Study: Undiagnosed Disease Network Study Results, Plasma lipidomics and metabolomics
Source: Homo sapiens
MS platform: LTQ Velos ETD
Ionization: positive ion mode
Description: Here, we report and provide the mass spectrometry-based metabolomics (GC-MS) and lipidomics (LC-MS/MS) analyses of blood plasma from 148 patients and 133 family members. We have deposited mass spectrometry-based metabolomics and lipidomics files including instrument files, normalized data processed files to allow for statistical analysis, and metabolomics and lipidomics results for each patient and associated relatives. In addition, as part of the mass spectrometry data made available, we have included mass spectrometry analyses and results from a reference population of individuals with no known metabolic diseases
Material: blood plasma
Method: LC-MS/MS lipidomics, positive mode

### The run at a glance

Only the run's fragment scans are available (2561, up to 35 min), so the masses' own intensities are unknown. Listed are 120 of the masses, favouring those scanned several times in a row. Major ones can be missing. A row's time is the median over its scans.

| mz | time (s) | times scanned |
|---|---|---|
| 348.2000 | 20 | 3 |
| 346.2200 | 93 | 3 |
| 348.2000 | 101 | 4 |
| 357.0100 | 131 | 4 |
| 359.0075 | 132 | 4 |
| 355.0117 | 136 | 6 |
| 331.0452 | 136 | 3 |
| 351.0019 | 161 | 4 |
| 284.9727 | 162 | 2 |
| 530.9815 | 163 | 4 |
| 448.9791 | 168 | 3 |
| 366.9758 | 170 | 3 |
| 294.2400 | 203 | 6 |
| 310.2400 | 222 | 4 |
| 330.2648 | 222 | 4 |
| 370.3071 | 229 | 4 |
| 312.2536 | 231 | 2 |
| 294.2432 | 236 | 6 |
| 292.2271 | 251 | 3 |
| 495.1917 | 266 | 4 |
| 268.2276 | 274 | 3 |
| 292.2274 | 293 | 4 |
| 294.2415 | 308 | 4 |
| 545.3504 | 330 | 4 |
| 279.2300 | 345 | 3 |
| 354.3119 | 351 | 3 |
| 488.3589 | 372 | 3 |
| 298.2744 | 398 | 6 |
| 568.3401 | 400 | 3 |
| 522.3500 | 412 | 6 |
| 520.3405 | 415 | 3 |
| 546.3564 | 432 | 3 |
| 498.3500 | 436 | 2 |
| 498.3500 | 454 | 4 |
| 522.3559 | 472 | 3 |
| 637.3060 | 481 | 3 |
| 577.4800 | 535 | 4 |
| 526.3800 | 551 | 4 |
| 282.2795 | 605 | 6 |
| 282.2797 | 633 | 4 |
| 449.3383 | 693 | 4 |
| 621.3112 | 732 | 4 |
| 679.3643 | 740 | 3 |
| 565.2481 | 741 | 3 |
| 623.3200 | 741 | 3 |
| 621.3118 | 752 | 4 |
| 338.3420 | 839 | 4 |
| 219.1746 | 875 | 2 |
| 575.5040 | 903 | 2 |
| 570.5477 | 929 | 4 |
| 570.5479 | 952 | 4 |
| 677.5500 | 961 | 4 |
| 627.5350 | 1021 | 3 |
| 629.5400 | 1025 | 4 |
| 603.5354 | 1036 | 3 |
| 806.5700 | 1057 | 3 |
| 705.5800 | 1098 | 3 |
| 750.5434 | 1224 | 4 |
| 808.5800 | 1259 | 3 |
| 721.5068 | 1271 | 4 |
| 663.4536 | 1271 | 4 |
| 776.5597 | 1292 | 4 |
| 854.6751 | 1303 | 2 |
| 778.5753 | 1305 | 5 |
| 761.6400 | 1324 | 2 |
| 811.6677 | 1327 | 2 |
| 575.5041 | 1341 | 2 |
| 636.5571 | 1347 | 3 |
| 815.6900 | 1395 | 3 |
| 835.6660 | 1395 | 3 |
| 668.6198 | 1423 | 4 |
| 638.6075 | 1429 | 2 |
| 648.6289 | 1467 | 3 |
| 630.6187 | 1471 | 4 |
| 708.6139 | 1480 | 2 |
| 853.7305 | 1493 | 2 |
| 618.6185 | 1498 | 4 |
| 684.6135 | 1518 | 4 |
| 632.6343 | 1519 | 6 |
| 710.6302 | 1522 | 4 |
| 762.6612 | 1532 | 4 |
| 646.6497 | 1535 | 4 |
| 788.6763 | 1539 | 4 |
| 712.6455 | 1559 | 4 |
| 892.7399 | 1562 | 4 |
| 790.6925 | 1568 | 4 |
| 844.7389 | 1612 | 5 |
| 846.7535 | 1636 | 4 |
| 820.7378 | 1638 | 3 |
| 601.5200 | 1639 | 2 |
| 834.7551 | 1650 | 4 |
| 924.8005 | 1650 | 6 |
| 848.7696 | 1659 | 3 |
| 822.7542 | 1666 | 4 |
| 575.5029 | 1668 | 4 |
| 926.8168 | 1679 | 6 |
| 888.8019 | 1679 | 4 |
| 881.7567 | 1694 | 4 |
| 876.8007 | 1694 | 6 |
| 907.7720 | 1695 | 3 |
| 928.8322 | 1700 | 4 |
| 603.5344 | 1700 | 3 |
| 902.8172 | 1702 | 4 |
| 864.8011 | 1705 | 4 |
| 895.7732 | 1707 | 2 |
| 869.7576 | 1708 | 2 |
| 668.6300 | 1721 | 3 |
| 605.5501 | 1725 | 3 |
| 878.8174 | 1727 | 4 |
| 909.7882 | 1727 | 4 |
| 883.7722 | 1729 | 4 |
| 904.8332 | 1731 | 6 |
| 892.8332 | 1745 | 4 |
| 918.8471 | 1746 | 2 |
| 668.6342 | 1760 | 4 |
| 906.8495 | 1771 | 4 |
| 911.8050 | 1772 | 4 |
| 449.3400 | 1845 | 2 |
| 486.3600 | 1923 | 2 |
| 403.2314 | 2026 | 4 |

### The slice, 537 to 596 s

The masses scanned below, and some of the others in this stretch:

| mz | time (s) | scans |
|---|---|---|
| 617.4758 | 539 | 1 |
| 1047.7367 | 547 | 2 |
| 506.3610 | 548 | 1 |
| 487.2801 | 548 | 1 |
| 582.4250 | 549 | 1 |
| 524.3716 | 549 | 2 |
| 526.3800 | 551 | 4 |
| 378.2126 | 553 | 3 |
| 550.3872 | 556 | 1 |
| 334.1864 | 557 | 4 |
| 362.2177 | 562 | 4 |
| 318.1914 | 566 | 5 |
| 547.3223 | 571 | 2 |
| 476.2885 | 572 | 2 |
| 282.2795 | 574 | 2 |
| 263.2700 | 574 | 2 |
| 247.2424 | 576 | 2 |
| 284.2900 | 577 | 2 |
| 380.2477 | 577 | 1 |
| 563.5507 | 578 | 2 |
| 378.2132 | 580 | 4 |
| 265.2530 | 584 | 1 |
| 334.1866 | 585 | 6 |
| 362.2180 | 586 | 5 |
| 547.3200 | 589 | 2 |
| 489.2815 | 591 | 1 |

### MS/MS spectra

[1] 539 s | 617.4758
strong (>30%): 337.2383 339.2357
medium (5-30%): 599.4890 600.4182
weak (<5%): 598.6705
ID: Best ion formula, uncertain: C36H66NaO6+. Confidence 0.50. Class: Fatty Acyls.

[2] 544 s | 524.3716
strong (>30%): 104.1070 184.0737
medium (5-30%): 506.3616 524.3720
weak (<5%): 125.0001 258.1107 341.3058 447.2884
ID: LPC 18:0, C26H54NO7P, [M+H]+; lysophosphatidylcholine by its class-specific fragments. Branching and the place of the chain on the backbone are not determined.

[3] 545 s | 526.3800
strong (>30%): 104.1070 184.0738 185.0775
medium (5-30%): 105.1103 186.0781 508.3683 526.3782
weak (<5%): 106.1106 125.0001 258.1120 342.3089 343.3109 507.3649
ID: Best ion formula, uncertain: C26H55NO7P+. What was isolated is the M+2 isotope of that ion. Confidence 0.81.

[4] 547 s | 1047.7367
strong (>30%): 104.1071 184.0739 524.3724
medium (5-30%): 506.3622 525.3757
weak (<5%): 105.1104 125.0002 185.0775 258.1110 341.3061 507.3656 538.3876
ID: Comes out with scan 2, and the two masses fit one molecule, C26H54NO7P, as [M+H]+ there and [2M+H]+ here. The ion is then C52H109N2O14P2+.

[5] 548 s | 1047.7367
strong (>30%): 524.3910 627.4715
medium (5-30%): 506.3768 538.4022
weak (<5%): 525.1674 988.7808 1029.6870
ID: Elutes with scan 2, and the two masses fit one molecule, C26H54NO7P, as [M+H]+ there and [2M+H]+ here. So this ion is probably C52H109N2O14P2+.

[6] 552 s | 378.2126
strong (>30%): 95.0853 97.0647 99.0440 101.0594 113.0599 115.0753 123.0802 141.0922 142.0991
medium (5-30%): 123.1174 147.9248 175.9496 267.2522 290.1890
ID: Best ion formula, uncertain: C17H32NO8+. The call may need more than this one scan. Confidence 0.67.

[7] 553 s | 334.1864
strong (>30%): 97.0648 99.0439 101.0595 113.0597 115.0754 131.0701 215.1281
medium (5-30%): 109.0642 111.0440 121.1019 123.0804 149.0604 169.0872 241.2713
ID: Best ion formula, uncertain: C15H28NO7+. The call may need more than this one scan. Confidence 0.81.

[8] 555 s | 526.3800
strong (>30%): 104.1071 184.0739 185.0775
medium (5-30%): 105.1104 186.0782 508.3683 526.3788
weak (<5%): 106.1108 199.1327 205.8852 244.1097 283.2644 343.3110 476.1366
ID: Best ion formula, uncertain: C26H55NO7P+. What was isolated is the M+2 isotope of that ion. Confidence 0.65.

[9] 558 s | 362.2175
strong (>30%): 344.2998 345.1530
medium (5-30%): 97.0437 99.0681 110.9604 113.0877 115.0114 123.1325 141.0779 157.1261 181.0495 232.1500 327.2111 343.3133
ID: Ion formula C17H32NO7+; adduct and structure open. This scan alone may not settle the call.

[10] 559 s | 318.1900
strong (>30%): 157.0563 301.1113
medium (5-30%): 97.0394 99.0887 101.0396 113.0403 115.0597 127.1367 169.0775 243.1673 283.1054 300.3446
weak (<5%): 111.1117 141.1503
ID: Ion formula C15H28NO6+; adduct and structure open. This scan alone may not settle the call. Some main peaks are unassigned, so the spectrum may be mixed.

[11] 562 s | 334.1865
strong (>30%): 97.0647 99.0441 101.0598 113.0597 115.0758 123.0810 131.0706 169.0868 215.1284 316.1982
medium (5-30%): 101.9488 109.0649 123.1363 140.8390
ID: Best ion formula, uncertain: C15H28NO7+. The call may need more than this one scan. Confidence 0.79.

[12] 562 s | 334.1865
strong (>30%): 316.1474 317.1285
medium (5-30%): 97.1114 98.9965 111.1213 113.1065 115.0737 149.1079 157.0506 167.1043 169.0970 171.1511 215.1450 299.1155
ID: Low-mass fragments fit 149.1079 C9H13N2+.

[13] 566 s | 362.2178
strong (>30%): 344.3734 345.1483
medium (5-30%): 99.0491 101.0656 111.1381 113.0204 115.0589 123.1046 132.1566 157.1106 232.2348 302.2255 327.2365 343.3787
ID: Ion formula C17H32NO7+; adduct and structure open. This scan alone may not settle the call.

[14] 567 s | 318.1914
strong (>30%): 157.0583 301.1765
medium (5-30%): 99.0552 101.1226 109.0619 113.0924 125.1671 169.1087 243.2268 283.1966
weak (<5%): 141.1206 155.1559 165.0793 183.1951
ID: Ion formula C15H28NO6+; adduct and structure open. This scan alone may not settle the call. Some main peaks are unassigned, so the spectrum may be mixed.

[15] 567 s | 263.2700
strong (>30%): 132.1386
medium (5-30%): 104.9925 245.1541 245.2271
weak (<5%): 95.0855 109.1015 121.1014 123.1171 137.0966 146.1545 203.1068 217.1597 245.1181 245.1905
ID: Best ion formula, uncertain: C14H35N2O2+. Confidence 0.74.

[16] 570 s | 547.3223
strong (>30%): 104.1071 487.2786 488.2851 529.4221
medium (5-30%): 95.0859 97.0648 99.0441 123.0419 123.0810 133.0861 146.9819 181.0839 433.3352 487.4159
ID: Low-mass fragments fit 133.0861 C6H13O3+, 123.0810 C8H11O+, 104.1071 C5H14NO+, 99.0441 C5H7O2+, 97.0648 C6H9O+.

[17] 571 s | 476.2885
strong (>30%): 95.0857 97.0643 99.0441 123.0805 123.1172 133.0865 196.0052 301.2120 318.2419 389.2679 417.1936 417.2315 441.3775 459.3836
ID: Low-mass fragments fit 133.0865 C6H13O3+, 123.1172 C9H15+, 123.0805 C8H11O+, 99.0441 C5H7O2+, 95.0857 C7H11+.

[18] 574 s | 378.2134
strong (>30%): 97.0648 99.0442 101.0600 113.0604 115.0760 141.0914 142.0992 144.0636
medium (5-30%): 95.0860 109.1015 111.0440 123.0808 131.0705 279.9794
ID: Low-mass fragments fit 141.0914 C8H13O2+, 115.0760 C6H11O2+, 113.0604 C6H9O2+, 99.0442 C5H7O2+, 97.0648 C6H9O+. Ranked ion formulas (unconfirmed): C17H32NO8+ 0.18.

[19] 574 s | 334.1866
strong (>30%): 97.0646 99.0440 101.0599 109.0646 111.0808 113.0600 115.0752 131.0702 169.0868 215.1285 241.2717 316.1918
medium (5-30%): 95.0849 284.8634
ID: Best ion formula, uncertain: C15H28NO7+. The call may need more than this one scan. Confidence 0.81.

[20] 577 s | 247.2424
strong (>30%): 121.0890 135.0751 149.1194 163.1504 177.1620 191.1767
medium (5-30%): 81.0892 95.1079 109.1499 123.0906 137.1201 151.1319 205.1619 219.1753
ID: Ion formula C18H31+; adduct and structure open. This scan alone may not settle the call. Some main peaks are unassigned, so the spectrum may be mixed.

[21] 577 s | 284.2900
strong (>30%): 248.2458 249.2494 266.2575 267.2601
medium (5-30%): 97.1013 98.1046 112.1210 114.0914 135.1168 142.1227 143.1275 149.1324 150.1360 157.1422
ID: Unknown.

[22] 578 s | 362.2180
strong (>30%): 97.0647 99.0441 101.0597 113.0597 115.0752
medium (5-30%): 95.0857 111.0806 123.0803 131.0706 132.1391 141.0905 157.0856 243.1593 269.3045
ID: Likely formula C17H28O7 ([M+NH4]+, ion C17H32NO7+). Confidence 0.78.

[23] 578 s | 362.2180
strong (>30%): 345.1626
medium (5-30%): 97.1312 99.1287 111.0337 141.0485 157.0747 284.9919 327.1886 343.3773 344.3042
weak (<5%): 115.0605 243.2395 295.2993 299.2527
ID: Ion formula C17H32NO7+; adduct and structure open. This scan alone may not settle the call.

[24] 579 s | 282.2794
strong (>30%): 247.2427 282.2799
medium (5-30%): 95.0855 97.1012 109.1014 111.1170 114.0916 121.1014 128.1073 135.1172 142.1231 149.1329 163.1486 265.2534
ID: Mass differences fit NH3 to 265.2534, H2O + NH3 to 247.2427. A weak lead: FA 18:1 amide, C18H35NO, [M+H]+. Confidence 0.53.

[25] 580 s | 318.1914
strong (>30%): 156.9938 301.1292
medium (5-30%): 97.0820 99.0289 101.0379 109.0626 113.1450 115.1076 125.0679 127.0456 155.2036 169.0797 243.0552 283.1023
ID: Ion formula C15H28NO6+; adduct and structure open. This scan alone may not settle the call. Some main peaks are unassigned, so the spectrum may be mixed.

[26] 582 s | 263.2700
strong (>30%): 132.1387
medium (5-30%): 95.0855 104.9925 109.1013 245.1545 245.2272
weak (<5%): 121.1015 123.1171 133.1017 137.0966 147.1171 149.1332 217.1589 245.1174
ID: Assigned product ions: 132.1387 C7H18NO+, 109.1013 C8H13+, 95.0855 C7H11+. Best ion formula, uncertain: C14H35N2O2+. Confidence 0.74.

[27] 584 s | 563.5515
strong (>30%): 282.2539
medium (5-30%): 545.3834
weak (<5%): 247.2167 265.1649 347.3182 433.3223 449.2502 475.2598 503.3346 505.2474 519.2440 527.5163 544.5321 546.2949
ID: Elutes with scan 24, and the two masses fit one molecule, C18H35NO, as [M+H]+ there and [2M+H]+ here. So this ion is probably C36H71N2O2+.

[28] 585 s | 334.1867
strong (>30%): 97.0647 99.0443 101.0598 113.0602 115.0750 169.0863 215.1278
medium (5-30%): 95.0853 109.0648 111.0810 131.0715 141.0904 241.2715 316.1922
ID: Best ion formula, uncertain: C15H28NO7+. The call may need more than this one scan. Confidence 0.78.

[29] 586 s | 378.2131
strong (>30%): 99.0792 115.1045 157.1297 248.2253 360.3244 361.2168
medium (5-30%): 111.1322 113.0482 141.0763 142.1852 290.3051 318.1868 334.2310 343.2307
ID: Best ion formula, uncertain: C17H32NO8+. This scan alone may not settle the call.

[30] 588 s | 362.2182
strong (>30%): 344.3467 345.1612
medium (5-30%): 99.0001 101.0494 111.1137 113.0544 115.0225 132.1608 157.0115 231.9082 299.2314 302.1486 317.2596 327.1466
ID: Ion formula C17H32NO7+; adduct and structure open. This scan alone may not settle the call.

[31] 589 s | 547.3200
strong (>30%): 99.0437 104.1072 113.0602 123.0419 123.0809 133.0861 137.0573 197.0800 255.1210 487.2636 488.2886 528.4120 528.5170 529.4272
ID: Low-mass fragments fit 133.0861 C6H13O3+, 123.0809 C8H11O+, 113.0602 C6H9O2+, 104.1072 C5H14NO+.

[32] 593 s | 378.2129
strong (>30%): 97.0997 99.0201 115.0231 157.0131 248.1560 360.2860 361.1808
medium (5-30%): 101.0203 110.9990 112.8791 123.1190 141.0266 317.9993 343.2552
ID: Best ion formula, uncertain: C17H32NO8+. This scan alone may not settle the call.

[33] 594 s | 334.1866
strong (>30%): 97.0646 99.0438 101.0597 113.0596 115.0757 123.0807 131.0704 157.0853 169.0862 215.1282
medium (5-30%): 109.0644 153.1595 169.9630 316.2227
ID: Best ion formula, uncertain: C15H28NO7+. The call may need more than this one scan. Confidence 0.77.

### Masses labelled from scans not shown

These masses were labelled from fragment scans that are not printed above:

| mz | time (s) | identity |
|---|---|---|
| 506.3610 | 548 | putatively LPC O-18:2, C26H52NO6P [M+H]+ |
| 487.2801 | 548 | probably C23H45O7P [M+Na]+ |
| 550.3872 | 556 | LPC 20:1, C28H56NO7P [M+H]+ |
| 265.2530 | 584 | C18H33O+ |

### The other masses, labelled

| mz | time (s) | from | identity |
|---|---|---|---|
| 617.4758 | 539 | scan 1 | tentatively C36H66NaO6+ |
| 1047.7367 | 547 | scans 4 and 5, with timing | probably [2M+H]+ of the molecule that gives 524.3716 (LPC 18:0) |
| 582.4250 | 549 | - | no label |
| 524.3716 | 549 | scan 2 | LPC 18:0, C26H54NO7P [M+H]+ |
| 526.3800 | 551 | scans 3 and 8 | perhaps an isotope peak of C26H55NO7P+ |
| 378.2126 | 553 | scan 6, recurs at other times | tentatively C17H32NO8+ (perhaps background, or a peak's tail) |
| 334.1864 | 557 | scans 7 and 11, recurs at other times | tentatively C15H28NO7+ (perhaps background, or a peak's tail) |
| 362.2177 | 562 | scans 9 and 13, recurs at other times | probably C17H32NO7+ (perhaps background, or a peak's tail) |
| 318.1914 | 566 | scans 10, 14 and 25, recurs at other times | probably C15H28NO6+ (the spectrum may be mixed) (perhaps background, or a peak's tail) |
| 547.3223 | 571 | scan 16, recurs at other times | no label (perhaps background, or a peak's tail) |
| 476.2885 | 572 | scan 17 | no label |
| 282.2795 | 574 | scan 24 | tentatively FA 18:1 amide, C18H35NO [M+H]+, usually a lab contaminant |
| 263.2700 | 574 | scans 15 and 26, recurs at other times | tentatively C14H35N2O2+ (perhaps background, or a peak's tail) |
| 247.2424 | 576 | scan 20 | probably C18H31+ (the spectrum may be mixed) |
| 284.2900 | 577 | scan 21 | no label |
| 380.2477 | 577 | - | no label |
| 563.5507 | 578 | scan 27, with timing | probably [2M+H]+ of the molecule that gives 282.2795 (tentatively FA 18:1 amide), usually a lab contaminant |
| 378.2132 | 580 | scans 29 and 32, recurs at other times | tentatively C17H32NO8+ (perhaps background, or a peak's tail) |
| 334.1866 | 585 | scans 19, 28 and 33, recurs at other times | tentatively C15H28NO7+ (perhaps background, or a peak's tail) |
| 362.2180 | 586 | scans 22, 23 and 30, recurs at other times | probably C17H28O7 [M+NH4]+ (perhaps background, or a peak's tail) |
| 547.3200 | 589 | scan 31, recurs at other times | no label (perhaps background, or a peak's tail) |
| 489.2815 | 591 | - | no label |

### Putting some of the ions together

- At 549 s, 2 masses probably come from one molecule, LPC 18:0 (C26H54NO7P): 524.3716 [M+H]+ and 1047.7367 [2M+H]+.
- At 574 s, 2 masses probably come from one molecule, tentatively FA 18:1 amide (C18H35NO), usually a lab contaminant: 282.2795 [M+H]+ and 563.5507 [2M+H]+.